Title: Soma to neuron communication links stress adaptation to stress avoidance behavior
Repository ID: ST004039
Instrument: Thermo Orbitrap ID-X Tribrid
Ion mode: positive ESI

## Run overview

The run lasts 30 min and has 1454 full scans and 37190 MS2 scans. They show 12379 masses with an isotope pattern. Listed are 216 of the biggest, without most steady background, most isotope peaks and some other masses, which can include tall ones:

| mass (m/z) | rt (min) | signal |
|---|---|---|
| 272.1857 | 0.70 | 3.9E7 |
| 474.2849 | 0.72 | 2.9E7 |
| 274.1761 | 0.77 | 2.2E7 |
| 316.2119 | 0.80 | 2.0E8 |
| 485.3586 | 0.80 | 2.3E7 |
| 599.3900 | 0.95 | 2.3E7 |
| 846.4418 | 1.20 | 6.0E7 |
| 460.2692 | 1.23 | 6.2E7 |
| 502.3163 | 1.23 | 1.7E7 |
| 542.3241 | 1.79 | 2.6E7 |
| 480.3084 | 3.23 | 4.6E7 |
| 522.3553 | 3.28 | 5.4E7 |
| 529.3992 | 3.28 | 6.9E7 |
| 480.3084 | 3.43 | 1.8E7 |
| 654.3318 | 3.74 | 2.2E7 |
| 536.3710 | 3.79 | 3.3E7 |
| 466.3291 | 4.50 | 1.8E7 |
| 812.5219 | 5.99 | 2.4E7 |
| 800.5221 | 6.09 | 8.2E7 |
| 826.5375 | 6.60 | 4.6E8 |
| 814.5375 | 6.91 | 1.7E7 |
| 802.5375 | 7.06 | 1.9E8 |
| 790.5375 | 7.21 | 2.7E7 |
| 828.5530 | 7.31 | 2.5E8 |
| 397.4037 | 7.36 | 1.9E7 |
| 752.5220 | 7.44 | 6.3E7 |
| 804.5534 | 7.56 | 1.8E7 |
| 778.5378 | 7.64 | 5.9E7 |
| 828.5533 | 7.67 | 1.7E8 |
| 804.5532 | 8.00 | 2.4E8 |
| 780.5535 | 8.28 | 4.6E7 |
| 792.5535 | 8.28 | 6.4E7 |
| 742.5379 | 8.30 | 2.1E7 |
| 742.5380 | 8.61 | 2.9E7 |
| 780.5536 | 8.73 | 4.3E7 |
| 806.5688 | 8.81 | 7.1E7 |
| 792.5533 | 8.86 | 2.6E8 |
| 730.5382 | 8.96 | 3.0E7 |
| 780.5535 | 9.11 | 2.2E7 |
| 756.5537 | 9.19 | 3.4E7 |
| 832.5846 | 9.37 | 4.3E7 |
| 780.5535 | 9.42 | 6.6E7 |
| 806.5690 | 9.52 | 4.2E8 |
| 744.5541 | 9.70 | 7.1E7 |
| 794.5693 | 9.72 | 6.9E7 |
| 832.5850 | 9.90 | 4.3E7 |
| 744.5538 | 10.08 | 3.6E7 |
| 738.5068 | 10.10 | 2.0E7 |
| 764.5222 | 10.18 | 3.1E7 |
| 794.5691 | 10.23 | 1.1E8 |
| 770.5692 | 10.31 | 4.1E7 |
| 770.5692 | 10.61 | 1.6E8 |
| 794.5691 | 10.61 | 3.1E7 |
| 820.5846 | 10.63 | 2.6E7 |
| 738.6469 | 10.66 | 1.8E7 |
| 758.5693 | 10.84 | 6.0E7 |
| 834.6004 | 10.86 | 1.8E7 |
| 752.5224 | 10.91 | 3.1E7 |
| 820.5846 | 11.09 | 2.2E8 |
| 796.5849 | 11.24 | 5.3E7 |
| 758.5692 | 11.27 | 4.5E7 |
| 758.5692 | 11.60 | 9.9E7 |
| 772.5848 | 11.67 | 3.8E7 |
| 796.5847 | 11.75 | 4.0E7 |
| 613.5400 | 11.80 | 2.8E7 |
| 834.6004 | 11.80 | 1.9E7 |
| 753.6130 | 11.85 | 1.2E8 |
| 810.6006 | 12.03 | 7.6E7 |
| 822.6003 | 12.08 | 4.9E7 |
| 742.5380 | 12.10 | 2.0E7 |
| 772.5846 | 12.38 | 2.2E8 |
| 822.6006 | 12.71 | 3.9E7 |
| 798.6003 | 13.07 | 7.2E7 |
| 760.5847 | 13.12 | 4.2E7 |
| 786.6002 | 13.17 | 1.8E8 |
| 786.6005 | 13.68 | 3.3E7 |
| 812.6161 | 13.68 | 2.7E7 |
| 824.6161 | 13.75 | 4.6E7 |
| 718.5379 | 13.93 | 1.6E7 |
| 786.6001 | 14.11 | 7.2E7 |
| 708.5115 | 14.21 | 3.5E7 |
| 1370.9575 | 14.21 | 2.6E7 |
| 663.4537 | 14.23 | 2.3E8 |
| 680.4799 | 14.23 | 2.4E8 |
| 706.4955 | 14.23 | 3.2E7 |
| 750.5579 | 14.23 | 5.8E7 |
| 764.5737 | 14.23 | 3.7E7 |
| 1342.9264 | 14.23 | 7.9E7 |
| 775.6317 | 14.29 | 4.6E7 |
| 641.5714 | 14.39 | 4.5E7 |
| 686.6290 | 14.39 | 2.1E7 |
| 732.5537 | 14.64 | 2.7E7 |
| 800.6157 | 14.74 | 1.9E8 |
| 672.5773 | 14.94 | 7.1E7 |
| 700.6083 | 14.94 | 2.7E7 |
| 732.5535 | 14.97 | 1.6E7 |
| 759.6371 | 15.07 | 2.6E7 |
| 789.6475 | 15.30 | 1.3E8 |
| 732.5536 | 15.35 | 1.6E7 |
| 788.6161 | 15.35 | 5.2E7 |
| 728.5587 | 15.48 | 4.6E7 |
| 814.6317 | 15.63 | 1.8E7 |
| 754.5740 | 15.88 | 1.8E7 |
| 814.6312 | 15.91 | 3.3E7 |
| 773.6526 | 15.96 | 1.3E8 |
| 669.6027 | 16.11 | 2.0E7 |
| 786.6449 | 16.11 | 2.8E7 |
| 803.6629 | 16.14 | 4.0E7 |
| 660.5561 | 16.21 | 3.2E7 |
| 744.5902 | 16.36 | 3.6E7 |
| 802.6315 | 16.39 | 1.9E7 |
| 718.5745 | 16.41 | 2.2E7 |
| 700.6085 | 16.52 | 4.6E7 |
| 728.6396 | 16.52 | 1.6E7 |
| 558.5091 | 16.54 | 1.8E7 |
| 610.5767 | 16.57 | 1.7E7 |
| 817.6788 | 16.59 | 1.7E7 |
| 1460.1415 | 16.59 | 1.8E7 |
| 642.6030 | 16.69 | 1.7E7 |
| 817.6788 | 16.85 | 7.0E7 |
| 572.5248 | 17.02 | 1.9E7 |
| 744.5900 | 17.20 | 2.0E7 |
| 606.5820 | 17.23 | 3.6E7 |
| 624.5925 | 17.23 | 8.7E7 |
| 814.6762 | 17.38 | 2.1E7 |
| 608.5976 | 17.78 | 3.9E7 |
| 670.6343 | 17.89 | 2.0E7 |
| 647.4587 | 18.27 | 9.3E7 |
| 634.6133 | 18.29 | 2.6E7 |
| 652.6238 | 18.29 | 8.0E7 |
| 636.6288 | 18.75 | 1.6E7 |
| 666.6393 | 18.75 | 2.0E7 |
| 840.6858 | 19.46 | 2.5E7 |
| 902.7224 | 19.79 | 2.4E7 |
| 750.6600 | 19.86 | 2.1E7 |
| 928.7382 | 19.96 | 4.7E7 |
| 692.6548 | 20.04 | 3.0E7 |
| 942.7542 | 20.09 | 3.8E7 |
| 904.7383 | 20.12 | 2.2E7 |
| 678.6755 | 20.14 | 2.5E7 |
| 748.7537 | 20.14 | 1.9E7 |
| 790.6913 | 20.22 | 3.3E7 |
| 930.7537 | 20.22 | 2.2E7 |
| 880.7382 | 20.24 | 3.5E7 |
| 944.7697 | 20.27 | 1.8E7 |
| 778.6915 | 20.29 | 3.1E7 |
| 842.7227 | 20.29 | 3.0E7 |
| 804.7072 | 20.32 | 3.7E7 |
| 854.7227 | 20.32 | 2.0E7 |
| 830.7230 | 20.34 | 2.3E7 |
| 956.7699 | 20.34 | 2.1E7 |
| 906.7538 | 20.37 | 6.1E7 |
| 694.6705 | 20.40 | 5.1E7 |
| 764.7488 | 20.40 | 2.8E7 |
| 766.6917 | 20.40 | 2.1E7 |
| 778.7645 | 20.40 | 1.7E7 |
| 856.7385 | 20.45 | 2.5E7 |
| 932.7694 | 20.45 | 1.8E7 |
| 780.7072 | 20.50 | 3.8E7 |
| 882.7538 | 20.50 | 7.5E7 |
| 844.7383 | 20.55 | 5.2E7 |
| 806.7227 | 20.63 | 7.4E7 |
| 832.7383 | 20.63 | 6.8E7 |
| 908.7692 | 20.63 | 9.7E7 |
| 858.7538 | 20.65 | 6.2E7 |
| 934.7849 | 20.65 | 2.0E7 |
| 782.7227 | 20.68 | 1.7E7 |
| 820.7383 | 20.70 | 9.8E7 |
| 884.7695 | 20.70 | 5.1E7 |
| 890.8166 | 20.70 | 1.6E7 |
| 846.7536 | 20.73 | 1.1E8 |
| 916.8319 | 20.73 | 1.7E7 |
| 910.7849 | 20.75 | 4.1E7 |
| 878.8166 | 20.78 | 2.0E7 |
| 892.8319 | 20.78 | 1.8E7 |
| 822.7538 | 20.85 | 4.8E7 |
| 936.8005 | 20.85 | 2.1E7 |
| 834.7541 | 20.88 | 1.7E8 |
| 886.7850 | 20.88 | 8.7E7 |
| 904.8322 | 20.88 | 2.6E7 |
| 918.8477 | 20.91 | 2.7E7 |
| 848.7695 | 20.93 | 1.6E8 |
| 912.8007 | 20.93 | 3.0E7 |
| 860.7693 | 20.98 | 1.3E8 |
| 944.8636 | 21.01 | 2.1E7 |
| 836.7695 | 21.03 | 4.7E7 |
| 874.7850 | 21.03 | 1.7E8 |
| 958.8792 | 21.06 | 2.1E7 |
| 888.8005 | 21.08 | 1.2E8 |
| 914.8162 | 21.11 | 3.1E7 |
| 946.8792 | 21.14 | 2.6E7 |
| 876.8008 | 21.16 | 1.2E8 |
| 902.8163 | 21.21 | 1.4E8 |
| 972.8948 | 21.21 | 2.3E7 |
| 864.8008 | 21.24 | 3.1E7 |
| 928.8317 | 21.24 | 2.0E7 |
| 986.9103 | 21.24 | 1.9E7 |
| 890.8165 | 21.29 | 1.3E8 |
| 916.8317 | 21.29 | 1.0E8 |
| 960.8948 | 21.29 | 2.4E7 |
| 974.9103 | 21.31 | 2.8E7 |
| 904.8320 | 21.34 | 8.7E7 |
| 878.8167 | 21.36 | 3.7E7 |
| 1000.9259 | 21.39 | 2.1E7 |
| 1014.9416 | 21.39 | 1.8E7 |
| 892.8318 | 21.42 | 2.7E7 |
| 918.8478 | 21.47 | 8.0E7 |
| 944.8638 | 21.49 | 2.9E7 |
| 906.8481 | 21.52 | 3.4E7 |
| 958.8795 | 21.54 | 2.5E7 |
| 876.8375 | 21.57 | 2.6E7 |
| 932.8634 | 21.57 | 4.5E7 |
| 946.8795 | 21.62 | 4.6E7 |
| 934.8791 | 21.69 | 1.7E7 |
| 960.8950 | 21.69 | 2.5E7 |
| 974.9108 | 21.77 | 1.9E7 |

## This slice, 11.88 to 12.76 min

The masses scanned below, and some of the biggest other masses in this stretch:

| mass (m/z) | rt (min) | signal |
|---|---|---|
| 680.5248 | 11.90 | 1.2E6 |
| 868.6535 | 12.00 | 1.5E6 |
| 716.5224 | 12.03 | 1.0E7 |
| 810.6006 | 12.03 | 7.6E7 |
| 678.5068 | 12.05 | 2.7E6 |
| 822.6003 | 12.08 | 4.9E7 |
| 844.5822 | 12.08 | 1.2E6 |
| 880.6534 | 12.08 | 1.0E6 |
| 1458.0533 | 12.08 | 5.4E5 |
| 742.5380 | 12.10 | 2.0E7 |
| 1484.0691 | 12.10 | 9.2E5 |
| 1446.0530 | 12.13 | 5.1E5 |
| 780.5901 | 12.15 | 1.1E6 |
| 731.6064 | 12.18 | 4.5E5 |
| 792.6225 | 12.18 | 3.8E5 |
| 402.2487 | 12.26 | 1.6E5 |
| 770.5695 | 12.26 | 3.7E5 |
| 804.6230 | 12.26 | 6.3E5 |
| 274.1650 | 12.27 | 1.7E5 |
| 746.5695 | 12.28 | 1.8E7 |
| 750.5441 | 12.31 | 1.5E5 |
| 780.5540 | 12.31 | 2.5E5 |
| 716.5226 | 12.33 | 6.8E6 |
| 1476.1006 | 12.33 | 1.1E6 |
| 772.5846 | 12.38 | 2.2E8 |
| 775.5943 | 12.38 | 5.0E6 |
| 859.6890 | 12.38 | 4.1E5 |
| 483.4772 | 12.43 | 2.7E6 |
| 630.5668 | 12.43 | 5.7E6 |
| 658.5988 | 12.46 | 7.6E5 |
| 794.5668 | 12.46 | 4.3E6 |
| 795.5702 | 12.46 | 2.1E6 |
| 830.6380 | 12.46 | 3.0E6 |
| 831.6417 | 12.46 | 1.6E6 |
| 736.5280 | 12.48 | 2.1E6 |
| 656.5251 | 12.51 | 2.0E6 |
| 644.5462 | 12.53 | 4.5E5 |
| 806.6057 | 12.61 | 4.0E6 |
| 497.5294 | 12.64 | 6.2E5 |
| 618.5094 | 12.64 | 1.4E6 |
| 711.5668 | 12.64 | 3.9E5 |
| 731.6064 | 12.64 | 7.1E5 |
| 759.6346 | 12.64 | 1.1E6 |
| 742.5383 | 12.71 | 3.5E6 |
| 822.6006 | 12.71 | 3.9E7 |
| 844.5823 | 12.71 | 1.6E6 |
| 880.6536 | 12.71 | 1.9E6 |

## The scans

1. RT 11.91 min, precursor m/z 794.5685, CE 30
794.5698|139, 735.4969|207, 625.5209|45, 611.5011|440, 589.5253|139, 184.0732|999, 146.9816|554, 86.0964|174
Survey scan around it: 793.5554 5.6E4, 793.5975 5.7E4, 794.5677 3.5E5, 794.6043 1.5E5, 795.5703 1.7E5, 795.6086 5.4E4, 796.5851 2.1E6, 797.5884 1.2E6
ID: Best ion formula, uncertain: C43H82NNaO8P+. Likely class: Glycerophospholipids.
Assigned peaks:
86.0964 C5H12N+
146.9816 C2H5NaO4P+
794.5698 C43H82NNaO8P+ precursor

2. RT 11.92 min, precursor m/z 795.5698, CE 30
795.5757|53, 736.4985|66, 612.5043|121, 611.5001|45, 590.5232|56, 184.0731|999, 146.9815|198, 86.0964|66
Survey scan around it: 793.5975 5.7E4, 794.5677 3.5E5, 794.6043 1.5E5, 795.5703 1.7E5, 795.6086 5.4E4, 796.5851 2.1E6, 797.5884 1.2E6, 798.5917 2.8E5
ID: Best ion formula, uncertain: C43H82NNaO8P+. Likely class: Glycerophospholipids. The selected precursor is its M+1 isotope peak.

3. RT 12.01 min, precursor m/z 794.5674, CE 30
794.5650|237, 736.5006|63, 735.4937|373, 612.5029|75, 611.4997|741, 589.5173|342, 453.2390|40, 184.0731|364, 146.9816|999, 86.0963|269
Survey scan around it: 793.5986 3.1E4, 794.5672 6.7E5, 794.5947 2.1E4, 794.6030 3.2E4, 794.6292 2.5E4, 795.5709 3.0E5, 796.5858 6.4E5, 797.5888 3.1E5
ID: Best ion formula, uncertain: C43H82NNaO8P+. Likely class: Glycerophospholipids.
Assigned peaks:
86.0963 C5H12N+
146.9816 C2H5NaO4P+
735.4937 C40H73NaO8P+ (C3H9N lost)
794.5650 C43H82NNaO8P+ precursor

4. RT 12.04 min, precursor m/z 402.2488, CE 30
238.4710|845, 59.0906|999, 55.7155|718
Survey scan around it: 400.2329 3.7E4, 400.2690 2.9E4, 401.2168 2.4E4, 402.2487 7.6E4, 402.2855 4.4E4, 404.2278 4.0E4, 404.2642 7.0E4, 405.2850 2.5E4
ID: Best ion formula, uncertain: C20H36NO7+. This ion alone may not settle the call. Some main peaks are unassigned, so the spectrum may be mixed.

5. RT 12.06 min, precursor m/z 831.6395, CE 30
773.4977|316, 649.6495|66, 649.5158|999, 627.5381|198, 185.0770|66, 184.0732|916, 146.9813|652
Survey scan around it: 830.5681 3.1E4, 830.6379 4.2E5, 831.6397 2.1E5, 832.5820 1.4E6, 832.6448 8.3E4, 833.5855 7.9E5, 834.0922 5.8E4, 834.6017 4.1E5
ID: A weak lead: PC 38:3, C46H86NO8P, [M+NH4]+. The selected precursor is its M+2 isotope peak.

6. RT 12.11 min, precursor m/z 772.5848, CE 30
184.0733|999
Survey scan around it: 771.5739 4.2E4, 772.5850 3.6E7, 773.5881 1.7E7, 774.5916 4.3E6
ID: C43H83NO8P+; most likely C43H82NO8P as [M+H]+. No structure assigned. Likely class: Glycerophospholipids.
Assigned peaks:
184.0733 C5H15NO4P+

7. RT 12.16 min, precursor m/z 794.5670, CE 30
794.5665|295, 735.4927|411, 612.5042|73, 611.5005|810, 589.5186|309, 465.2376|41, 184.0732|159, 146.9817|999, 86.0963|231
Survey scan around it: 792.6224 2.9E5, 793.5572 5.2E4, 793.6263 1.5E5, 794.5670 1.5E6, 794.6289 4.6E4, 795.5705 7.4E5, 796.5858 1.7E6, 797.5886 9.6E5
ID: Best ion formula, uncertain: C43H82NNaO8P+. Likely class: Glycerophospholipids.
Assigned peaks:
86.0963 C5H12N+
146.9817 C2H5NaO4P+
465.2376 C23H39NaO6P+
589.5186 C38H69O4+
735.4927 C40H73NaO8P+ (C3H9N lost)
794.5665 C43H82NNaO8P+ precursor

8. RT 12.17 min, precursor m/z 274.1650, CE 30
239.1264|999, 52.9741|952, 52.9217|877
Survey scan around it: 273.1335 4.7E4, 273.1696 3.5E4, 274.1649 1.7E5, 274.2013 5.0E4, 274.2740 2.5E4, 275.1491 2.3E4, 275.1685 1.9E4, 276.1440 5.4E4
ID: The ion is C13H24NO5+. This scan alone may not settle the call.

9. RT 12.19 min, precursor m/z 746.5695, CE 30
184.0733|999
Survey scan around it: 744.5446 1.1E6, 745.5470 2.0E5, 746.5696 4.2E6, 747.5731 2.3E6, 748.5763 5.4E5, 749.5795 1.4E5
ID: C41H81NO8P+; most likely C41H80NO8P as [M+H]+. No structure assigned. Likely class: Glycerophospholipids.
Assigned peaks:
184.0733 C5H15NO4P+

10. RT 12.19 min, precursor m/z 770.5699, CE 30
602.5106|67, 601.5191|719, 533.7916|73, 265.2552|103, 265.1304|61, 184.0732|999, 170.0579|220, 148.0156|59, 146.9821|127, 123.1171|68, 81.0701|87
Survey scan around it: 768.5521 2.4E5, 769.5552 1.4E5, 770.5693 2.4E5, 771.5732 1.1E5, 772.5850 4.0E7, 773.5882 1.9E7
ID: [M+H]+ of PE 38:3, C43H80NO8P.
Assigned peaks:
81.0701 C6H9+
123.1171 C9H15+
148.0156 C4H7NO3P+
170.0579 C4H13NO4P+
184.0732 C5H15NO4P+
601.5191 C39H69O4+

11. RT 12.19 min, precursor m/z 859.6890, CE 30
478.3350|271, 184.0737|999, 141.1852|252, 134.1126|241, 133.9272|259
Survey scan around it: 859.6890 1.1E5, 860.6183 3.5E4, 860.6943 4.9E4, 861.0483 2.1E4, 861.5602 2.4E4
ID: C48H96N2O8P+; most likely C48H92NO8P as [M+NH4]+. No structure assigned.

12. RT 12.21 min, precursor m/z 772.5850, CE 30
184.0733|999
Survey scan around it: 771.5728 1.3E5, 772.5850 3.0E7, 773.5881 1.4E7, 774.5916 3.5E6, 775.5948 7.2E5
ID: C43H83NO8P+; most likely C43H82NO8P as [M+H]+. No structure assigned. Likely class: Glycerophospholipids.
Assigned peaks:
184.0733 C5H15NO4P+

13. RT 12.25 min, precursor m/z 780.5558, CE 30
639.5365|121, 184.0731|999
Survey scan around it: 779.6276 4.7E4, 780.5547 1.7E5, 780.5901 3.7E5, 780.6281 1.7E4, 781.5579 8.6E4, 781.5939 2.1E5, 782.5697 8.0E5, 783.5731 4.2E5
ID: The ion is C44H79NO8P+. Likely class: Glycerophospholipids.
Assigned peaks:
184.0731 C5H15NO4P+

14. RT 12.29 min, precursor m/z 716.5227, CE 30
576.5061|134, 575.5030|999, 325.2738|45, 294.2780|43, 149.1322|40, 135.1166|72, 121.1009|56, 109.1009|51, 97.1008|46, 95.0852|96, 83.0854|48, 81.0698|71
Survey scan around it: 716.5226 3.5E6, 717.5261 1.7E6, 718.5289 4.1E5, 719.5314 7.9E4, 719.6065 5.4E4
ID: Level 3: PE 34:2 | C39H74NO8P | [M+H]+.
Assigned peaks:
81.0698 C6H9+
83.0854 C6H11+
95.0852 C7H11+
97.1008 C7H13+
109.1009 C8H13+
121.1009 C9H13+
135.1166 C10H15+
149.1322 C11H17+
294.2780 C19H36NO+
325.2738 C20H37O3+
575.5030 C37H67O4+

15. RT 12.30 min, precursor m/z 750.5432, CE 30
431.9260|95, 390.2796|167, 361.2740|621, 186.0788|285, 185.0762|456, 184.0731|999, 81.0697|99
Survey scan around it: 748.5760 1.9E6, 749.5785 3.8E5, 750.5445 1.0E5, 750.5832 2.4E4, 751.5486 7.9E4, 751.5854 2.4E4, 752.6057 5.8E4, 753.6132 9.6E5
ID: The ion is C43H77NO7P+. Likely class: Glycerophospholipids.
Assigned peaks:
81.0697 C6H9+
184.0731 C5H15NO4P+
361.2740 C23H37O3+

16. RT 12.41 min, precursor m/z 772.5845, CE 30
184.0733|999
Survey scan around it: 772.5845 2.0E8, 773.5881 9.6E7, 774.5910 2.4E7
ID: C43H83NO8P+; most likely C43H82NO8P as [M+H]+. No structure assigned. Likely class: Glycerophospholipids.
Assigned peaks:
184.0733 C5H15NO4P+

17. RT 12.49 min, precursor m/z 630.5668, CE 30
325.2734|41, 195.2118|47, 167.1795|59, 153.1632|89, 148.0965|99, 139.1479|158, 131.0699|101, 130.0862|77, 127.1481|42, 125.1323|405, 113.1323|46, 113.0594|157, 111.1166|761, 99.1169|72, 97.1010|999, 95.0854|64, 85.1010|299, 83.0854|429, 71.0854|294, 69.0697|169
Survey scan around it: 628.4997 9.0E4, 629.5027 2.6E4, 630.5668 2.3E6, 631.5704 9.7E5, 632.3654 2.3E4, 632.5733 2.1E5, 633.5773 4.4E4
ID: The ion is C37H76NO6+.
Assigned peaks:
69.0697 C5H9+
71.0854 C5H11+
83.0854 C6H11+
85.1010 C6H13+
95.0854 C7H11+
97.1010 C7H13+
99.1169 C7H15+
111.1166 C8H15+
113.0594 C6H9O2+
113.1323 C8H17+
125.1323 C9H17+
127.1481 C9H19+
131.0699 C6H11O3+
139.1479 C10H19+
153.1632 C11H21+
167.1795 C12H23+
325.2734 C20H37O3+

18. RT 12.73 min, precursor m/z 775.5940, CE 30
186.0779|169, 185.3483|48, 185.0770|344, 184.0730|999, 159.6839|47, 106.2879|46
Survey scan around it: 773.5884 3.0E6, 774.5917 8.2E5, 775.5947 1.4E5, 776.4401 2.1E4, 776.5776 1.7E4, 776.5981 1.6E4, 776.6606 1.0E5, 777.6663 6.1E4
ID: Best ion formula, uncertain: C42H84N2O8P+. This ion alone may not settle the call.
Assigned peaks:
184.0730 C5H15NO4P+

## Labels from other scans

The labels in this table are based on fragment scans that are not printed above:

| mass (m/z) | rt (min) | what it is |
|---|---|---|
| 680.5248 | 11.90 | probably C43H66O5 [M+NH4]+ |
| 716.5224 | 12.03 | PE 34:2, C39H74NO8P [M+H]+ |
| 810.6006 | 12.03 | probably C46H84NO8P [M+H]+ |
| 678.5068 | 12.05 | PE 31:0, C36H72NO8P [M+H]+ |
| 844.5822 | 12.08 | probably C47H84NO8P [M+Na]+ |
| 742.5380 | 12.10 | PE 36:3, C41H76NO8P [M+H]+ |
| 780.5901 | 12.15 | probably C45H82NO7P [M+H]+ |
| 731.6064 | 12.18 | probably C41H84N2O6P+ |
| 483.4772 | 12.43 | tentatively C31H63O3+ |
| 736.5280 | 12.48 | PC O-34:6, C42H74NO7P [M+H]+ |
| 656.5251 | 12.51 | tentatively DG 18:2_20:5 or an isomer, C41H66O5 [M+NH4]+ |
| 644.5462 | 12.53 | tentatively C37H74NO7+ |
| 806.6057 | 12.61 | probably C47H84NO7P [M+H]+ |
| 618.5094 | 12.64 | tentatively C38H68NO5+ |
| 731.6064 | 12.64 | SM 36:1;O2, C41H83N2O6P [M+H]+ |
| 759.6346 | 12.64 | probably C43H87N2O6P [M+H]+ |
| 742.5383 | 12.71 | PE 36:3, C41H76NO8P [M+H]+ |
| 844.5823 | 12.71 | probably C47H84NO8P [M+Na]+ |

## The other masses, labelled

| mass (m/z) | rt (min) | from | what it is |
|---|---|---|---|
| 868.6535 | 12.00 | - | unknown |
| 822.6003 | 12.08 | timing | probably [M+H]+ of the molecule that gives 844.5822 (C47H84NO8P) |
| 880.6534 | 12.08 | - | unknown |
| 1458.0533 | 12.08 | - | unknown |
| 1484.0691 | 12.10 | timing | probably [2M+H]+ of the molecule that gives 742.5380 (PE 36:3) |
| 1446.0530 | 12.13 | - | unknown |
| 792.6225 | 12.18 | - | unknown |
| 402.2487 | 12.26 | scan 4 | tentatively C20H36NO7+ (the spectrum may be mixed) |
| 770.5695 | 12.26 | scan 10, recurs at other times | PE 38:3, C43H80NO8P [M+H]+ (perhaps background, or a peak's tail) |
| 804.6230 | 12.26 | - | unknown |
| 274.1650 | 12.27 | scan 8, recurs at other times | probably C13H24NO5+ (perhaps background, or a peak's tail) |
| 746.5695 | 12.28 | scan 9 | probably C41H80NO8P [M+H]+ |
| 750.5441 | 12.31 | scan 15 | C43H77NO7P+ |
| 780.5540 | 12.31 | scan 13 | C44H79NO8P+ |
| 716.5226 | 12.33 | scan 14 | PE 34:2, C39H74NO8P [M+H]+ |
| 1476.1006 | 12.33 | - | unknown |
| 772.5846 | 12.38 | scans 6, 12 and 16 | probably C43H82NO8P [M+H]+ |
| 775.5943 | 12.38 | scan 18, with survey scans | probably an isotope peak of 772.5846, and not the ion that its scan alone suggests |
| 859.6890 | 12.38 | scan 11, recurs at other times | probably C48H92NO8P [M+NH4]+ (perhaps background, or a peak's tail) |
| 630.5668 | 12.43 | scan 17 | C37H76NO6+ |
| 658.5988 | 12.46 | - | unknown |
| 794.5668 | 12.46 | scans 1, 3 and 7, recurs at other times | tentatively C43H82NNaO8P+ (perhaps background, or a peak's tail) |
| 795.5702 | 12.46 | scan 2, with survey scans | probably an isotope peak of 794.5668 |
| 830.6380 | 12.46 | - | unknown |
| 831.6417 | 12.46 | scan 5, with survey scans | probably an isotope peak of 830.6380 |
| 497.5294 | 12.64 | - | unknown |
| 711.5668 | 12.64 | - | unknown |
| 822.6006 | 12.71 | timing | probably [M+H]+ of the molecule that gives 844.5823 (C47H84NO8P) |
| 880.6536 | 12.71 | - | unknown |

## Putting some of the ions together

- At 12.08 min, 2 masses probably come from one molecule, C47H84NO8P: 844.5822 [M+Na]+ and 822.6003 [M+H]+.
- At 12.10 min, 2 masses probably come from one molecule, PE 36:3 (C41H76NO8P): 742.5380 [M+H]+ and 1484.0691 [2M+H]+.
- At 12.71 min, 2 masses probably come from one molecule, C47H84NO8P: 844.5823 [M+Na]+ and 822.6006 [M+H]+.